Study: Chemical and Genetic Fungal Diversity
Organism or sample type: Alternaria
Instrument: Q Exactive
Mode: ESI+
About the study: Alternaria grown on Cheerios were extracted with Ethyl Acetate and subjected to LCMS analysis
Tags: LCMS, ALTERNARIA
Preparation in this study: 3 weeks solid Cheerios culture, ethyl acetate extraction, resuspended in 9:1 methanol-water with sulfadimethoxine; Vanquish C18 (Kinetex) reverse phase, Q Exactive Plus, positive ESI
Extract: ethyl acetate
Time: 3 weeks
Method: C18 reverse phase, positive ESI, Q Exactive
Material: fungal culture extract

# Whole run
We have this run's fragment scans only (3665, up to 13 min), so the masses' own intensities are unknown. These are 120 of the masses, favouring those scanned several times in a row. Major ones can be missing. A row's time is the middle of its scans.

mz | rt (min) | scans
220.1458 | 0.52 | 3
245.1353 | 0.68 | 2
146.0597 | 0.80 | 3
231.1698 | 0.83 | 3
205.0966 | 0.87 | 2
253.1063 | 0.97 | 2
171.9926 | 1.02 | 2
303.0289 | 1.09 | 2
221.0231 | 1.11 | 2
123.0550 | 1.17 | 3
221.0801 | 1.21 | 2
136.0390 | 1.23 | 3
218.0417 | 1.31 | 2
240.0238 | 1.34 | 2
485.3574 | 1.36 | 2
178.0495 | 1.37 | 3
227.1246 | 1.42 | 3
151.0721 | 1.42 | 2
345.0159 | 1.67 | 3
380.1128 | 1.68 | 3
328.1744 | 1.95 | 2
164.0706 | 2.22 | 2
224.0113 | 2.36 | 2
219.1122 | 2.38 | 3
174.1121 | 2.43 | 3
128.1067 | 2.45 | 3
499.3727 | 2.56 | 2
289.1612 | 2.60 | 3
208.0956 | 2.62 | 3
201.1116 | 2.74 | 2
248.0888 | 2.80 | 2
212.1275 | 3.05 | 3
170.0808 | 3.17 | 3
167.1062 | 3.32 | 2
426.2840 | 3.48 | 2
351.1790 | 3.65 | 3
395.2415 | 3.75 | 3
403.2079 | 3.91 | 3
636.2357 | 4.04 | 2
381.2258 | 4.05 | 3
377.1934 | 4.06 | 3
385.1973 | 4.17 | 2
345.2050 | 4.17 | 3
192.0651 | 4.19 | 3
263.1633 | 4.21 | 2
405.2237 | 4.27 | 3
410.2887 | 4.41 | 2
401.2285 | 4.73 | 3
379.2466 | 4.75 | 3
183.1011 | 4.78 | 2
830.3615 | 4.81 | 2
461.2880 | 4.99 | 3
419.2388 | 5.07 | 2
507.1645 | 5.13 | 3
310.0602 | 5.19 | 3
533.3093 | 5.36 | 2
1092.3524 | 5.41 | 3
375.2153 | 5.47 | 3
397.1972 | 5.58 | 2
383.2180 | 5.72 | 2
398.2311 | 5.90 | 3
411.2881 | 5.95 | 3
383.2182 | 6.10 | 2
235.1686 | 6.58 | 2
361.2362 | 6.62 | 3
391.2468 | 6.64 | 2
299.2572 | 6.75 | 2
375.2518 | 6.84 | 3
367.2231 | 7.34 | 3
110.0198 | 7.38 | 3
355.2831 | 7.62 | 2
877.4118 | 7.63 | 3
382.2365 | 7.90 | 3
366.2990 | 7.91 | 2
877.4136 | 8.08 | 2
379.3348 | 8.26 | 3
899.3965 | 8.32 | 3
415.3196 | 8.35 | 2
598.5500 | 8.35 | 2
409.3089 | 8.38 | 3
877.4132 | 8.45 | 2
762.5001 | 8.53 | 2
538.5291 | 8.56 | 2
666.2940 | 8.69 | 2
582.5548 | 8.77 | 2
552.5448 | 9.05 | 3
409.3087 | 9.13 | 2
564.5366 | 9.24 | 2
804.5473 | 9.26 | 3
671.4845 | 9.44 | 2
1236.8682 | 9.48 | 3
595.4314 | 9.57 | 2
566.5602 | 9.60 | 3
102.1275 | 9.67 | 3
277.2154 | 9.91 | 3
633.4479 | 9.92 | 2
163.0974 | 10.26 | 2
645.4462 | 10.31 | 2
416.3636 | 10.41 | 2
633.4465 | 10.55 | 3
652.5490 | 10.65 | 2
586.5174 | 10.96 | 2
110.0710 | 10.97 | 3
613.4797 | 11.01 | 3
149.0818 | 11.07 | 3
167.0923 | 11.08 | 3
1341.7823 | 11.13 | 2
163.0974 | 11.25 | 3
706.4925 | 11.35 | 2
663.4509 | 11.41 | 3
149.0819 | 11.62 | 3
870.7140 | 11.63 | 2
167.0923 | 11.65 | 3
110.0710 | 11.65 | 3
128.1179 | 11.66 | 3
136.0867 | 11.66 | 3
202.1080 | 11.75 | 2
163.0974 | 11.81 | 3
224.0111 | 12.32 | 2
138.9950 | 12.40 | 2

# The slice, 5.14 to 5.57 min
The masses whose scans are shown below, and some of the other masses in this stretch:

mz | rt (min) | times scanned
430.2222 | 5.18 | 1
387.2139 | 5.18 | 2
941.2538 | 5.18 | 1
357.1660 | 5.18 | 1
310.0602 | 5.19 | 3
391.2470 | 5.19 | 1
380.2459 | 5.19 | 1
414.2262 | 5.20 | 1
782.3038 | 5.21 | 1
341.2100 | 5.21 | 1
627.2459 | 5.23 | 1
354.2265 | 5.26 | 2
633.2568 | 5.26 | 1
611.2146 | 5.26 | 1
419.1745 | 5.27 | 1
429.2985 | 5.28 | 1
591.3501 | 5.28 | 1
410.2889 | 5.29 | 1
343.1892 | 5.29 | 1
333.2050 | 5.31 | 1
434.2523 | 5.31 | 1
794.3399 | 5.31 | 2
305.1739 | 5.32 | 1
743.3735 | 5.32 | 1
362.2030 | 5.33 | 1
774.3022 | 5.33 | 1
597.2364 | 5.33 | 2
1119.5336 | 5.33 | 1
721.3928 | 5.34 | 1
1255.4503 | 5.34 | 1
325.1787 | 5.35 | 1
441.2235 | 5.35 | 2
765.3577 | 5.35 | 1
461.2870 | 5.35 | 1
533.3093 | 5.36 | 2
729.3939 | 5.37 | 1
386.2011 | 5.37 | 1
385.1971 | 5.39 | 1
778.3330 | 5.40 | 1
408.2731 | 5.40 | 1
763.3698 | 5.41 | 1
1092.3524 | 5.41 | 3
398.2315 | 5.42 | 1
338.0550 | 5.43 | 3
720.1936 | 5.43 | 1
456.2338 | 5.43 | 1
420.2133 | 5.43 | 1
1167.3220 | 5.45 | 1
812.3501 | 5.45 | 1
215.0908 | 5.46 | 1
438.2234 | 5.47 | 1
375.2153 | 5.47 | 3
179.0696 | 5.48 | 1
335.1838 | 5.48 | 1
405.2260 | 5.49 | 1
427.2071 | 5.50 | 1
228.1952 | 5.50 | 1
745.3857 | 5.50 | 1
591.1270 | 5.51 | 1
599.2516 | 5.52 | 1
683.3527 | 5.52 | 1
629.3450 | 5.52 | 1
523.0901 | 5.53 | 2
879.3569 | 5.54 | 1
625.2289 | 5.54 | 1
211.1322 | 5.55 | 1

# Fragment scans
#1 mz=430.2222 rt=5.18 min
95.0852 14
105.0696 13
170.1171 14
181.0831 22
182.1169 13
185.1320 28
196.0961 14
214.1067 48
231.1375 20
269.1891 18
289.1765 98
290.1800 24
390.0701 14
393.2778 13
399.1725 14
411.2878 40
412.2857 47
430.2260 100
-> Best ion formula, uncertain: C24H32NO6+. This scan alone may not settle the call.

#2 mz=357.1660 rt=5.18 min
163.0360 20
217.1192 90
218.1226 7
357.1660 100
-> Ion C19H26NaO5+, likely [M+Na]+ of C19H26O5; structure open.
Peak formulas, by exact mass:
- 357.1660: C19H26NaO5+ (precursor)
- 217.1192: C12H18NaO2+ loss of C7H8O3
- 163.0360: C7H8NaO3+ loss of C12H18O2

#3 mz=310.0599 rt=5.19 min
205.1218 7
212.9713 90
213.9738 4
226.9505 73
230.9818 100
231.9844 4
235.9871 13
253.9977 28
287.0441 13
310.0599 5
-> Reads as inorganic or metal-containing ion.

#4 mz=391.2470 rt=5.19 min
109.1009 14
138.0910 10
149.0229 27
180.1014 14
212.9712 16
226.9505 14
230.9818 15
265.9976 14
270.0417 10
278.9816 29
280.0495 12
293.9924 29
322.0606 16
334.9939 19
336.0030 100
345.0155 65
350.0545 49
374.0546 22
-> Ion formula C23H35O5+; adduct and structure open. This scan alone may not settle the call. Some main peaks are unassigned, so the spectrum may be mixed.

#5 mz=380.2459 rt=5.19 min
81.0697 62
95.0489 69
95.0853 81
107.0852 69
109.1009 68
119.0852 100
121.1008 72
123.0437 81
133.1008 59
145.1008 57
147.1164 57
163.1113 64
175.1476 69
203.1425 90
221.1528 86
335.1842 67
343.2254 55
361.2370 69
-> Small ions: 163.1113 C11H15O+, 147.1164 C11H15+, 145.1008 C11H13+, 133.1008 C10H13+, 123.0437 C7H7O2+, 119.0852 C9H11+, 109.1009 C8H13+, 107.0852 C8H11+, 95.0853 C7H11+, 95.0489 C6H7O+, 81.0697 C6H9+. Formula: undetermined. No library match.

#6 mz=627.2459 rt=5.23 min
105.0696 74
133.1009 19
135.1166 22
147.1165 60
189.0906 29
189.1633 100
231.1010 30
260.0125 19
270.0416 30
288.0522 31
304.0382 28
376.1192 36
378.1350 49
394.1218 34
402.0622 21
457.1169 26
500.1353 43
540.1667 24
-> Small ions: 147.1165 C11H15+, 135.1166 C10H15+, 133.1009 C10H13+, 105.0696 C8H9+. Formula candidates: C31H39N4O8S+ 0.12. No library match.

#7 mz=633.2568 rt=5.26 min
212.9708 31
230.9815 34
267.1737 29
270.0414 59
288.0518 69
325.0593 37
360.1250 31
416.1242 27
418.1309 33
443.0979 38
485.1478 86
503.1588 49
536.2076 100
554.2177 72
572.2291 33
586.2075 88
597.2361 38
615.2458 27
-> Mass differences fit H2O to 615.2458, 2 H2O to 597.2361. Formula candidates: C30H41N4O9S+ 0.20. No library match.

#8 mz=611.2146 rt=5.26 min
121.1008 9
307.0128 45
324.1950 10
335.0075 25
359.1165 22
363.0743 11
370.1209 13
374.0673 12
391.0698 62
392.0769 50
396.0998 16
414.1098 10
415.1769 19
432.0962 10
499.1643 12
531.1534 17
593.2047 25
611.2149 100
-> Mass differences fit H2O to 593.2047. Formula candidates: C36H32N2NaO6+ 0.09; C38H31N2O6+ 0.09. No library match.

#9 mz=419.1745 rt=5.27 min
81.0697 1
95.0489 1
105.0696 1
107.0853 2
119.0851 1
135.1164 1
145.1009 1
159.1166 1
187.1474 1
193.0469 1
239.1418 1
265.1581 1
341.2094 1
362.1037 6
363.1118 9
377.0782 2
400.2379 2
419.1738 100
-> Mass differences fit C4H8 to 363.1118. Formula candidates: C28H23N2O2+ 0.52. If right, neutral C28H22N2O2, [M+H]+. Assuming C28H23N2O2+: fragment formulas: 363.1118 C24H15N2O2+, 159.1166 C12H15+, 145.1009 C11H13+, 119.0851 C9H11+, 107.0853 C8H11+, 105.0696 C8H9+, 95.0489 C6H7O+, 81.0697 C6H9+. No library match.

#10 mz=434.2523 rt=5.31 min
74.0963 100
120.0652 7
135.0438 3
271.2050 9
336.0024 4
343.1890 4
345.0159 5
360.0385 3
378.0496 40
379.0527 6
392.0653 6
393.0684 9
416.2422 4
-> Ion C24H36NO6+, likely [M+H]+ of C24H35NO6; structure open.
Peak formulas, by exact mass:
- 343.1890: C21H27O4+ loss of C3H9NO2
- 271.2050: C19H27O+ loss of C5H9NO5
- 120.0652: C4H10NO3+
- 74.0963: C4H12N+

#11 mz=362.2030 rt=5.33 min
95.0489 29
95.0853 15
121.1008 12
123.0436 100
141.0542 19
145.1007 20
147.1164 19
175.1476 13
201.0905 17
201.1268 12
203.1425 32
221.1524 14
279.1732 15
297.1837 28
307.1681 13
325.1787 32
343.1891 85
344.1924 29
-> Best ion formula, uncertain: C21H29O5+. What was isolated is the M+1 isotope of that ion.

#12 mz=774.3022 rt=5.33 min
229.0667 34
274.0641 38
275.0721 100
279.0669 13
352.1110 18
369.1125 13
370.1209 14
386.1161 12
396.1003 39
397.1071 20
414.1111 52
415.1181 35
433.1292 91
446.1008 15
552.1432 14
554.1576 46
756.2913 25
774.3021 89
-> Mass differences fit H2O to 756.2913. Formula: undetermined. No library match.

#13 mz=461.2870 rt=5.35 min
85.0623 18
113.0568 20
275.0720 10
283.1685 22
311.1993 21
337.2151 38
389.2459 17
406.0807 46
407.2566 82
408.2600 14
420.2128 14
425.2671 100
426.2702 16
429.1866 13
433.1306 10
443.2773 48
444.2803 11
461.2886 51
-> Ion C27H41O6+, likely [M+H]+ of C27H40O6; structure open.
Peak formulas, by exact mass:
- 461.2886: C27H41O6+ (precursor)
- 443.2773: C27H39O5+ loss of H2O
- 425.2671: C27H37O4+ loss of 2 H2O
- 407.2566: C27H35O3+ loss of 3 H2O
- 389.2459: C27H33O2+
- 311.1993: C21H27O2+ loss of C6H14O4
- 283.1685: C19H23O2+ loss of C8H18O4

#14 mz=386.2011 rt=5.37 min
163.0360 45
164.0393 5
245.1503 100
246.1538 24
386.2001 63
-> Ion C21H30NaO5+, likely [M+Na]+ of C21H30O5; structure open. What was isolated is the M+1 isotope of that ion.

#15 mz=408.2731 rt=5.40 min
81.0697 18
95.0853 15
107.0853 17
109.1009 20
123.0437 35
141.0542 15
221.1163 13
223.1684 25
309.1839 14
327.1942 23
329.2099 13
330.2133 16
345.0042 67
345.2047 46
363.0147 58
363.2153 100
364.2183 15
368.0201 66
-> Best ion formula, uncertain: C23H38NO5+.
Peak formulas, by exact mass:
- 363.2153: C21H31O5+ loss of C2H7N
- 345.2047: C21H29O4+
- 329.2099: C21H29O3+
- 327.1942: C21H27O3+
- 309.1839: C21H25O2+
- 223.1684: C14H23O2+ loss of C9H15NO3
- 221.1163: C13H17O3+ loss of C10H21NO2
- 141.0542: C7H9O3+
- 123.0437: C7H7O2+
- 109.1009: C8H13+
- 107.0853: C8H11+
- 95.0853: C7H11+
- 81.0697: C6H9+

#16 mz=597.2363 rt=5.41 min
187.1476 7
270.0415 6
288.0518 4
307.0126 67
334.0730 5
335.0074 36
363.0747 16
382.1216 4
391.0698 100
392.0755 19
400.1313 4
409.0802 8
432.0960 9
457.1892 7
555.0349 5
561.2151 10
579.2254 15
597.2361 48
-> Mass differences fit H2O to 579.2254, 2 H2O to 561.2151. Formula: undetermined. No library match.

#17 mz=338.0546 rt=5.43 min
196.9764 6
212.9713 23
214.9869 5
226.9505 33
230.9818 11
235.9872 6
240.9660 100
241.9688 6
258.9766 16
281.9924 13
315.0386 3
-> Reads as inorganic or metal-containing ion.

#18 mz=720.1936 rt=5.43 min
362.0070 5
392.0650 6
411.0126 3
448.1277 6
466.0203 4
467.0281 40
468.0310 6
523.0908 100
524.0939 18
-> Formula candidates: C22H43NO23P+ 0.17. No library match.

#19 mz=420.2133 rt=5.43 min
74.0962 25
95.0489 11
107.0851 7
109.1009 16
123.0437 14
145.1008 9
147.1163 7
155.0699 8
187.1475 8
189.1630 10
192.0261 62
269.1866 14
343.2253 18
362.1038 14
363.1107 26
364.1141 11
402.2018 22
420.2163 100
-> Mass differences fit H2O to 402.2018. Small ions: 155.0699 C8H11O3+, 147.1163 C11H15+, 145.1008 C11H13+, 123.0437 C7H7O2+, 109.1009 C8H13+, 107.0851 C8H11+, 95.0489 C6H7O+, 74.0962 C4H12N+. Formula: undetermined. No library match.

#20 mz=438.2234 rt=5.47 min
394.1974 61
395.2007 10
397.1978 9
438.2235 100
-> Ion C24H33NNaO5+, likely [M+Na]+ of C24H33NO5; structure open.
Peak formulas, by exact mass:
- 438.2235: C24H33NNaO5+ (precursor)
- 397.1978: C22H30NaO5+ loss of C2H3N
- 394.1974: C22H29NNaO4+ loss of C2H4O

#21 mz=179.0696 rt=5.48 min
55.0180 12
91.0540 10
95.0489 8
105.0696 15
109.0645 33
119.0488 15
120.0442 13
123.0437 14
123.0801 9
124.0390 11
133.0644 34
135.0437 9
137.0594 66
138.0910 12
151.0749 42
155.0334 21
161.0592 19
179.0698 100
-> Ion formula C10H11O3+; adduct and structure open. This scan alone may not settle the call.
Peak formulas, by exact mass:
- 179.0698: C10H11O3+ (precursor)
- 161.0592: C10H9O2+ loss of H2O
- 151.0749: C9H11O2+ loss of CO
- 137.0594: C8H9O2+ loss of C2H2O
- 135.0437: C8H7O2+ loss of C2H4O
- 133.0644: C9H9O+ loss of CH2O2
- 123.0801: C8H11O+ loss of C2O2
- 123.0437: C7H7O2+ loss of C3H4O
- 119.0488: C8H7O+ loss of C2H4O2
- 109.0645: C7H9O+ loss of C3H2O2
- 105.0696: C8H9+ loss of C2H2O3
- 95.0489: C6H7O+ loss of C4H4O2
- 91.0540: C7H7+ loss of C3H4O3
- 55.0180: C3H3O+ loss of C7H8O2

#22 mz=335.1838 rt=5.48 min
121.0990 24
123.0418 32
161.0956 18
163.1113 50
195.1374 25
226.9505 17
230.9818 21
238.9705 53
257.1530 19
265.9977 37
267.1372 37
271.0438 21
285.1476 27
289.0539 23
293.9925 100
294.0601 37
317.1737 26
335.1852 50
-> Mass differences fit H2O to 317.1737. Small ions: 163.1113 C11H15O+. Formula: undetermined. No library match.

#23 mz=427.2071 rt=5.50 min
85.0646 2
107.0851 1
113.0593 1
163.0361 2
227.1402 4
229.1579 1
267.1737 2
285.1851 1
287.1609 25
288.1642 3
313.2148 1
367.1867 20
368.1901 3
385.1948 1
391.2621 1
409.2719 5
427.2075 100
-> [M+Na]+ of C23H32O6; probably CC(=O)OC1CC(=O)C2(C)C3CC4=C(OC(C)CC4=O)OC3(C)CCC2C1(C)C or a near isomer.
Candidates for C23H32O6 [M+Na]+, with the chance of each:
- CC(=O)OC1CC(=O)C2(C)C3CC4=C(OC(C)CC4=O)OC3(C)CCC2C1(C)C: 11%
- not listed: 89%
Peak formulas, by exact mass:
- 427.2075: C23H32NaO6+ (precursor)
- 367.1867: C21H28NaO4+ loss of C2H4O2
- 313.2148: C21H29O2+ loss of C2H3NaO4
- 287.1609: C16H24NaO3+ loss of C7H8O3
- 285.1851: C19H25O2+ loss of C4H7NaO4
- 267.1737: C19H23O+ loss of C4H9NaO5
- 227.1402: C14H20NaO+
- 163.0361: C7H8NaO3+
- 85.0646: C5H9O+

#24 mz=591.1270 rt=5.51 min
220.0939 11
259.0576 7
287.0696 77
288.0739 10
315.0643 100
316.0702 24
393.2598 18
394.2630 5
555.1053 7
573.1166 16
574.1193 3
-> Ion C34H23O10+, likely [M+H]+ of C34H22O10; structure open.
Peak formulas, by exact mass:
- 573.1166: C34H21O9+ loss of H2O
- 555.1053: C34H19O8+ loss of 2 H2O
- 315.0643: C20H11O4+
- 287.0696: C19H11O3+

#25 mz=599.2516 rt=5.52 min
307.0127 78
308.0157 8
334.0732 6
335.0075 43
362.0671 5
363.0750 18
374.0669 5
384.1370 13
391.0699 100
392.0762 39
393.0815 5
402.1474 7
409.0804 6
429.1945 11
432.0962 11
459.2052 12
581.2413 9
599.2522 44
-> Formula candidates: C30H39N4O7S+ 0.20. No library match.

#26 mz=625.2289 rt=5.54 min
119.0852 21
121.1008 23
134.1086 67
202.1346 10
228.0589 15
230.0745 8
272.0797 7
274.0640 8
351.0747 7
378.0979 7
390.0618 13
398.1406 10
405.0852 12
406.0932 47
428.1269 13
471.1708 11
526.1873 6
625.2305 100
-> Small ions: 119.0852 C9H11+. Formula: undetermined. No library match.

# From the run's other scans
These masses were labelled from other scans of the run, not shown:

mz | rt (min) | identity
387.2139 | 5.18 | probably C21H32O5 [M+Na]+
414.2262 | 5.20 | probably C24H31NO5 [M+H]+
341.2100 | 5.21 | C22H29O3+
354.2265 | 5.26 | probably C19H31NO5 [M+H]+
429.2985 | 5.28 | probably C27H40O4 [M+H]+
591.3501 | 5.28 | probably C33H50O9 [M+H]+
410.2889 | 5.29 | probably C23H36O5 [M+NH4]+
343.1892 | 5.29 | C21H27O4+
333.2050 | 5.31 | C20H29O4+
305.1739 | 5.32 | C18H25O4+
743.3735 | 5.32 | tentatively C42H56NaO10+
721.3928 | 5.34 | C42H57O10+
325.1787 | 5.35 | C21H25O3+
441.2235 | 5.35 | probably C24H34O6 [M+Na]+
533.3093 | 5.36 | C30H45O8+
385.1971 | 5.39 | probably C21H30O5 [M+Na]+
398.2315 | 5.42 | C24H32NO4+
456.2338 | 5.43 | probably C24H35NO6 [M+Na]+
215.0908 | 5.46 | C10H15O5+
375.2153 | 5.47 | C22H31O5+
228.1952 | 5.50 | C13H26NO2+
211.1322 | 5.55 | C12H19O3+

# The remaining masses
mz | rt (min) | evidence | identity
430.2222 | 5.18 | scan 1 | tentatively C24H32NO6+
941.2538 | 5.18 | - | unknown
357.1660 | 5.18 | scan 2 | probably C19H26O5 [M+Na]+
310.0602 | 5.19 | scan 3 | probably an inorganic or metal-containing ion
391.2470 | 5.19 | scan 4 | probably C23H35O5+ (the spectrum may be mixed)
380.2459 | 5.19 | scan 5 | unknown
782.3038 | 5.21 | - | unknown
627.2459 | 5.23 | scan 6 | unknown
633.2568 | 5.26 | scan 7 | unknown
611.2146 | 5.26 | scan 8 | unknown
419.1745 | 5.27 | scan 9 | unknown
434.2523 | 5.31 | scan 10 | probably C24H35NO6 [M+H]+
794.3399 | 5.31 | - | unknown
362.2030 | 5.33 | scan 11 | perhaps an isotope peak of C21H29O5+
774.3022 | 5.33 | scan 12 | unknown
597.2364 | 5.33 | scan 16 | unknown
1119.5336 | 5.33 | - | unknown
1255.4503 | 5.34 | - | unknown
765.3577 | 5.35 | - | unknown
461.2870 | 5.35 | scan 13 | probably C27H40O6 [M+H]+
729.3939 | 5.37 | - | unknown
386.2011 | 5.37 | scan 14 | perhaps an isotope peak of C21H30NaO5+
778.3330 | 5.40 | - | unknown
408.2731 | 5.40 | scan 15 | tentatively C23H38NO5+
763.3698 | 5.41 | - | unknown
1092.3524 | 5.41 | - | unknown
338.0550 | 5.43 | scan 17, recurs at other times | probably an inorganic or metal-containing ion (perhaps background, or a peak's tail)
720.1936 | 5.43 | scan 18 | unknown
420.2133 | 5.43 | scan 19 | unknown
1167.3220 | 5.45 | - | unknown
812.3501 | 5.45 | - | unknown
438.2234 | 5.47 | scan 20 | probably C24H33NO5 [M+Na]+
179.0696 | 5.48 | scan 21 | probably C10H11O3+
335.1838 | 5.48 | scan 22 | unknown
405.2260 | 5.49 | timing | probably [M+H]+ of the molecule that gives 427.2071 (C23H32O6)
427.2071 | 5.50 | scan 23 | likely CC(=O)OC1CC(=O)C2(C)C3CC4=C(OC(C)CC4=O)OC3(C)CCC2C1(C)C or an isomer, C23H32O6 [M+Na]+
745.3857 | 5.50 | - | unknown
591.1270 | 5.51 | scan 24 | probably C34H22O10 [M+H]+
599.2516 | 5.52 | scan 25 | unknown
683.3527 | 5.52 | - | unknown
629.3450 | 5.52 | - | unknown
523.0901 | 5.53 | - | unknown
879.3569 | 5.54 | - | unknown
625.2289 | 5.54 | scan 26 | unknown

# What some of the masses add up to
- At 5.50 min, 2 masses probably come from one molecule, likely CC(=O)OC1CC(=O)C2(C)C3CC4=C(OC(C)CC4=O)OC3(C)CCC2C1(C)C or an isomer (C23H32O6): 427.2071 [M+Na]+ and 405.2260 [M+H]+.